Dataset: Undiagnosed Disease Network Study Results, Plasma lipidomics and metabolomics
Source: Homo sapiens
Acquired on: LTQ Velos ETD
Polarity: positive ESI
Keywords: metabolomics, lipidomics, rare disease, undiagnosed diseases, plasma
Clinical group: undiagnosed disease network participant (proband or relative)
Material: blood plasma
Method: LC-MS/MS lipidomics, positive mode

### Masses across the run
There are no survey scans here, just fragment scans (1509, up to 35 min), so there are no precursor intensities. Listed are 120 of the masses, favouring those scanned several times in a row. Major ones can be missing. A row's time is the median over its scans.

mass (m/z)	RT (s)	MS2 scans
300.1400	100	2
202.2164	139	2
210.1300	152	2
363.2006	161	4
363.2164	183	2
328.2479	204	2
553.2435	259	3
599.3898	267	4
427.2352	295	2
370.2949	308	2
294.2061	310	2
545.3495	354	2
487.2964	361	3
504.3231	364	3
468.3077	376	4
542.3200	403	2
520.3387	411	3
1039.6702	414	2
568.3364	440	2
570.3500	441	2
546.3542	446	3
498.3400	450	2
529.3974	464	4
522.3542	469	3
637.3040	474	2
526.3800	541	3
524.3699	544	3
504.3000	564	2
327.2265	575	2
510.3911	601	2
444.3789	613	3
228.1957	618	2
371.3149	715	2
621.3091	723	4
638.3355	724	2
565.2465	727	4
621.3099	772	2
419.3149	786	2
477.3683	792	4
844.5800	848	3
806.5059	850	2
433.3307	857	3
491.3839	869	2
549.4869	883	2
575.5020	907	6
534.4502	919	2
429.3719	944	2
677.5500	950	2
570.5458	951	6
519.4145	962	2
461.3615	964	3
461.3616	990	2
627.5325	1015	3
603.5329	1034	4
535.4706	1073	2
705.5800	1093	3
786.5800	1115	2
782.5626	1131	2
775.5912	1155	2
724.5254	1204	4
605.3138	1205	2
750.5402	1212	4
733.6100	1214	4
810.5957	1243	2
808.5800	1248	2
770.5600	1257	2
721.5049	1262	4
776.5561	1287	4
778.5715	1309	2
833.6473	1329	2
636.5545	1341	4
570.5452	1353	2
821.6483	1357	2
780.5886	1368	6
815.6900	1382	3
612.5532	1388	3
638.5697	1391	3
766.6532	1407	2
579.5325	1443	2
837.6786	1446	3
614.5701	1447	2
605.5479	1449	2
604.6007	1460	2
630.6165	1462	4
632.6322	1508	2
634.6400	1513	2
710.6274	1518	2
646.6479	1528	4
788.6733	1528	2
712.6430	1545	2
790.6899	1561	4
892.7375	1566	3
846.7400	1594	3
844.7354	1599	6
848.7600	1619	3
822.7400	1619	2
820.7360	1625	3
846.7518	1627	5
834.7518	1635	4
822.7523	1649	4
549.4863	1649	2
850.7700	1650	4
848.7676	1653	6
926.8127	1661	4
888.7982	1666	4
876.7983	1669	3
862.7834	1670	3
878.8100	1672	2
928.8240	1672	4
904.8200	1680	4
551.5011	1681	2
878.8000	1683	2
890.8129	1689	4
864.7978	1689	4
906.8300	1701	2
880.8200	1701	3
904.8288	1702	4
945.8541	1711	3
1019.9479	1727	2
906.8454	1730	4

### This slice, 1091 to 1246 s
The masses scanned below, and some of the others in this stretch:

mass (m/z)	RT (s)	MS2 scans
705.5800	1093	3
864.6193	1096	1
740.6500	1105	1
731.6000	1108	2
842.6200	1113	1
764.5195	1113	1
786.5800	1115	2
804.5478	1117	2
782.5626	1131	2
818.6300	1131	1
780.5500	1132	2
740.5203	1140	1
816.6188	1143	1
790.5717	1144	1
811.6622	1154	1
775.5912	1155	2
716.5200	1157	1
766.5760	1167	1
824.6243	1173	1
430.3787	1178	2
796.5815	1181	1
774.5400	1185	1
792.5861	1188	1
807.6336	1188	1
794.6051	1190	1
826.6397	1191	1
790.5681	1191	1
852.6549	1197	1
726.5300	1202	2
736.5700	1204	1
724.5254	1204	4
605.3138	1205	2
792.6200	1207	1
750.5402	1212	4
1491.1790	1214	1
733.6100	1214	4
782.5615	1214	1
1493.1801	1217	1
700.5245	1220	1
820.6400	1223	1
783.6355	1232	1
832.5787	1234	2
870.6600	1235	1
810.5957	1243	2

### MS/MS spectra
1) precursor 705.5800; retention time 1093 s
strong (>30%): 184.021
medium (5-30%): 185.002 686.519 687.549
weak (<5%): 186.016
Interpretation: Ion formula probably C40H82O7P+. A better scan would help confirm this. Some main peaks are unassigned, so the spectrum may be mixed.

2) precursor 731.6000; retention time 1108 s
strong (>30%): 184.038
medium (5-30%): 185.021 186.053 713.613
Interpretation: Composition C41H84N2O6P+; not identified further. A better scan would help confirm this.

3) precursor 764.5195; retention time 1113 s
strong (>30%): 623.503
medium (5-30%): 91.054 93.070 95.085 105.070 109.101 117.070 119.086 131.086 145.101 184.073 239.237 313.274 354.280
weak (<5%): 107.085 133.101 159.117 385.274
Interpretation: Composition C43H75NO8P+; not identified further. (p = 1.00). Class: Glycerophospholipids.
Assigned peaks: m/z 91.054 C7H7+ | m/z 93.070 C7H9+ | m/z 95.085 C7H11+ | m/z 105.070 C8H9+ | m/z 109.101 C8H13+ | m/z 117.070 C9H9+ | m/z 119.086 C9H11+ | m/z 131.086 C10H11+ | m/z 133.101 C10H13+ | m/z 145.101 C11H13+ | m/z 159.117 C12H15+ | m/z 184.073 C5H15NO4P+ | m/z 239.237 C16H31O+ | m/z 313.274 C19H37O3+ | m/z 354.280 C24H36NO+ | m/z 385.274 C25H37O3+ | m/z 623.503 C41H67O4+

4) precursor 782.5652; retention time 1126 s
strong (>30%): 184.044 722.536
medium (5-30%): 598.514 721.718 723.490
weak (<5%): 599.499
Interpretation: Ion formula probably C44H81NO8P+. Some main peaks are unassigned, so the spectrum may be mixed.

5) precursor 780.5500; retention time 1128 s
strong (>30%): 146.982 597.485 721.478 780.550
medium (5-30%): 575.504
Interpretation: Ion C42H80NNaO8P+, likely [M+Na]+ of C42H80NO8P; structure open. (p = 0.82). Class: Glycerophospholipids.
Assigned peaks: m/z 146.982 C2H5NaO4P+ | m/z 721.478 C39H71NaO8P+ | m/z 780.550 C42H80NNaO8P+ precursor

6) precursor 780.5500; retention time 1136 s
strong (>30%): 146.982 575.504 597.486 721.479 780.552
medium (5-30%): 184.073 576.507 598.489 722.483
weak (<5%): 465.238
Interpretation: Tentatively the lipid PC 34:2 (C42H80NO8P, [M+Na]+). (p = 0.60).
Assigned peaks: m/z 146.982 C2H5NaO4P+ | m/z 721.479 C39H71NaO8P+ | m/z 780.552 C42H80NNaO8P+ precursor

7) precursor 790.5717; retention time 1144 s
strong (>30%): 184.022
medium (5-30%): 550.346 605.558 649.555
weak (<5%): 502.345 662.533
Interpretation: Ion formula probably C46H81NO7P+.

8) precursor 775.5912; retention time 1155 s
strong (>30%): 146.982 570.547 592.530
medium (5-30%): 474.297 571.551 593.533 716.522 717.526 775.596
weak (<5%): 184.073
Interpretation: Ion formula probably C42H84N2O8P+. A better scan would help confirm this. (p = 0.72).
Assigned peaks: m/z 184.073 C5H15NO4P+ | m/z 474.297 C24H45NO6P+ | m/z 570.547 C35H72NO4+ | m/z 592.530 C37H70NO4+ | m/z 716.522 C39H75NO8P+ | m/z 775.596 C42H84N2O8P+ precursor

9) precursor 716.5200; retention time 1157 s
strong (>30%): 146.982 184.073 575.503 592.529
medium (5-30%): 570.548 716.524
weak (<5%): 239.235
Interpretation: Composition C39H75NO8P+; not identified further. (p = 0.91). Class: Glycerophospholipids. A better scan would help confirm this.
Assigned peaks: m/z 184.073 C5H15NO4P+ | m/z 570.548 C35H72NO4+ | m/z 575.503 C37H67O4+ | m/z 592.529 C37H70NO4+ | m/z 716.524 C39H75NO8P+ precursor

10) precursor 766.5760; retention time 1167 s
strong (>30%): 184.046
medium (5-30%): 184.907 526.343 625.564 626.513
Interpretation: Ion formula probably C44H81NO7P+. A better scan would help confirm this.

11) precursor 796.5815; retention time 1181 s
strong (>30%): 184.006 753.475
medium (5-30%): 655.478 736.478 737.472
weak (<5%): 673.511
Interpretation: Ion formula probably C45H83NO8P+. A better scan would help confirm this.

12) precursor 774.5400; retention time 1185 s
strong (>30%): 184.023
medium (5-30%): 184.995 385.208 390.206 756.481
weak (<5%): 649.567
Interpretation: Ion formula probably C45H77NO7P+.

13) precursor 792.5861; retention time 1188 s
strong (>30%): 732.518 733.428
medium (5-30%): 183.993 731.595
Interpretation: Ion formula probably C46H83NO7P+. A better scan would help confirm this. Some main peaks are unassigned, so the spectrum may be mixed.

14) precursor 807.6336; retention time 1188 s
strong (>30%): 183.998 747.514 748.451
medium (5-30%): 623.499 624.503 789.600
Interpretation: Ion formula probably C47H88N2O6P+. A better scan would help confirm this. Some main peaks are unassigned, so the spectrum may be mixed.

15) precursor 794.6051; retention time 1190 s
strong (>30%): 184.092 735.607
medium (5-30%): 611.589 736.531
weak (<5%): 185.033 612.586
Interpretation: Ion formula probably C46H85NO7P+. A better scan would help confirm this. Some main peaks are unassigned, so the spectrum may be mixed.

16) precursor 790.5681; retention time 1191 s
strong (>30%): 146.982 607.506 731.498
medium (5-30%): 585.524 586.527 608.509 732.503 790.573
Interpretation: Ion C44H82NNaO7P+, likely [M+Na]+ of C44H82NO7P; structure open. (p = 0.74). Class: Glycerophospholipids.
Assigned peaks: m/z 146.982 C2H5NaO4P+ | m/z 731.498 C41H73NaO7P+ | m/z 790.573 C44H82NNaO7P+ precursor

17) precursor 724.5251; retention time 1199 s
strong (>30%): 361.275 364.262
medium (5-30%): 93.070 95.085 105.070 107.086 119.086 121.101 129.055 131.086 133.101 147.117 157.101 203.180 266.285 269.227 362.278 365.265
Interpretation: Composition C41H75NO7P+; not identified further. (p = 1.00). Class: Glycerophospholipids.
Assigned peaks: m/z 93.070 C7H9+ | m/z 95.085 C7H11+ | m/z 105.070 C8H9+ | m/z 107.086 C8H11+ | m/z 119.086 C9H11+ | m/z 121.101 C9H13+ | m/z 129.055 C6H9O3+ | m/z 131.086 C10H11+ | m/z 133.101 C10H13+ | m/z 147.117 C11H15+ | m/z 157.101 C12H13+ | m/z 203.180 C15H23+ | m/z 266.285 C18H36N+ | m/z 269.227 C20H29+ | m/z 361.275 C23H37O3+ | m/z 364.262 C18H39NO4P+

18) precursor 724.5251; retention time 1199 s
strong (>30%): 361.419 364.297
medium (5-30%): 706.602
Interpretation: Ion formula probably C41H75NO7P+. (p = 0.85). Class: Glycerophospholipids.
Assigned peaks: m/z 364.297 C19H43NO3P+

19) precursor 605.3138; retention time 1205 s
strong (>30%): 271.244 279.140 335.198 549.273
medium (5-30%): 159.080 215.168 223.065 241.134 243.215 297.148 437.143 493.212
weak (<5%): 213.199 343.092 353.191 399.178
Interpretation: Composition C33H51O6P2+; not identified further. A better scan would help confirm this.

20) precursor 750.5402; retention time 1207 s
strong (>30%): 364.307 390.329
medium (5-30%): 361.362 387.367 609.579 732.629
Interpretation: Ion formula probably C43H77NO7P+. A better scan would help confirm this.

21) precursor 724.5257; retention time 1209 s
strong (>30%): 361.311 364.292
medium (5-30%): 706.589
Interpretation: Composition C41H75NO7P+; not identified further. A better scan would help confirm this.

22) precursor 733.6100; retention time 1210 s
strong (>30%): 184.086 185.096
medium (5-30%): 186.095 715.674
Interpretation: Ion formula probably C41H84N2O6P+. The selected precursor is its M+2 isotope peak. (p = 0.59)

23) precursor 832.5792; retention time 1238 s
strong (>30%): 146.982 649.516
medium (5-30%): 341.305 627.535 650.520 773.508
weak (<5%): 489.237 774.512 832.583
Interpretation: Tentatively the lipid PC 38:4 (C46H84NO8P, [M+Na]+). (p = 0.50).
Assigned peaks: m/z 146.982 C2H5NaO4P+ | m/z 341.305 C21H41O3+ | m/z 489.237 C25H39NaO6P+ | m/z 773.508 C43H75NaO8P+ | m/z 832.583 C46H84NNaO8P+ precursor

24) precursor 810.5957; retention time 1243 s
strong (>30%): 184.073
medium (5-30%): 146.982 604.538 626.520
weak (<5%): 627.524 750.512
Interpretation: Ion C46H85NO8P+, likely [M+H]+ of C46H84NO8P; structure open. (p = 0.99).
Assigned peaks: m/z 184.073 C5H15NO4P+

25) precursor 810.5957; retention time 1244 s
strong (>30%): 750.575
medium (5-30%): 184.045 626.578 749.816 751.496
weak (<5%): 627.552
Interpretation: Ion formula probably C46H85NO8P+. A better scan would help confirm this.

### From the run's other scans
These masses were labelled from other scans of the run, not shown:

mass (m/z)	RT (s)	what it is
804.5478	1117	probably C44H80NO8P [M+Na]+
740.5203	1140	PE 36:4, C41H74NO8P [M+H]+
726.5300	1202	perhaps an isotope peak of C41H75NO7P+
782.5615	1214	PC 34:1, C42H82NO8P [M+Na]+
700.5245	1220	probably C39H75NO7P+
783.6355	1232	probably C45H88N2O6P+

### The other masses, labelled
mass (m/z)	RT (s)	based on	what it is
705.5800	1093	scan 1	tentatively C40H82O7P+ (the spectrum may be mixed)
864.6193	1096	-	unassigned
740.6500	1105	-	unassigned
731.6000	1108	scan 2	probably C41H84N2O6P+
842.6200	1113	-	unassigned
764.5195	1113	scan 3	C43H75NO8P+
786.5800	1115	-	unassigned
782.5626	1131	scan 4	tentatively C44H81NO8P+ (the spectrum may be mixed)
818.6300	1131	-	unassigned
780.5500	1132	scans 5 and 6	tentatively PC 34:2, C42H80NO8P [M+Na]+
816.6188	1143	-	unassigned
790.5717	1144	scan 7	tentatively C46H81NO7P+
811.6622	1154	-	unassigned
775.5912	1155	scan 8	tentatively C42H84N2O8P+
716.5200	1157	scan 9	probably C39H75NO8P+
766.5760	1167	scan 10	tentatively C44H81NO7P+
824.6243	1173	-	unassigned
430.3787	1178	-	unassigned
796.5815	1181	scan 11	tentatively C45H83NO8P+
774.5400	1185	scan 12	tentatively C45H77NO7P+
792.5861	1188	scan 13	tentatively C46H83NO7P+ (the spectrum may be mixed)
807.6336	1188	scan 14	tentatively C47H88N2O6P+ (the spectrum may be mixed)
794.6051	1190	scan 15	tentatively C46H85NO7P+ (the spectrum may be mixed)
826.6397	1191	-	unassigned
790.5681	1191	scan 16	probably C44H82NO7P [M+Na]+
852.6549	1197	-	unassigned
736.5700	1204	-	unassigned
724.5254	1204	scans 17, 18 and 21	C41H75NO7P+
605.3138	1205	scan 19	probably C33H51O6P2+
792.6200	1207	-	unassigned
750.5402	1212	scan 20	tentatively C43H77NO7P+
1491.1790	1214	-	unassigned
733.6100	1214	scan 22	perhaps an isotope peak of C41H84N2O6P+
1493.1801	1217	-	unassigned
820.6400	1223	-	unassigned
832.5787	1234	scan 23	tentatively PC 38:4, C46H84NO8P [M+Na]+
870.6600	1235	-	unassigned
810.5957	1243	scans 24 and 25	probably C46H84NO8P [M+H]+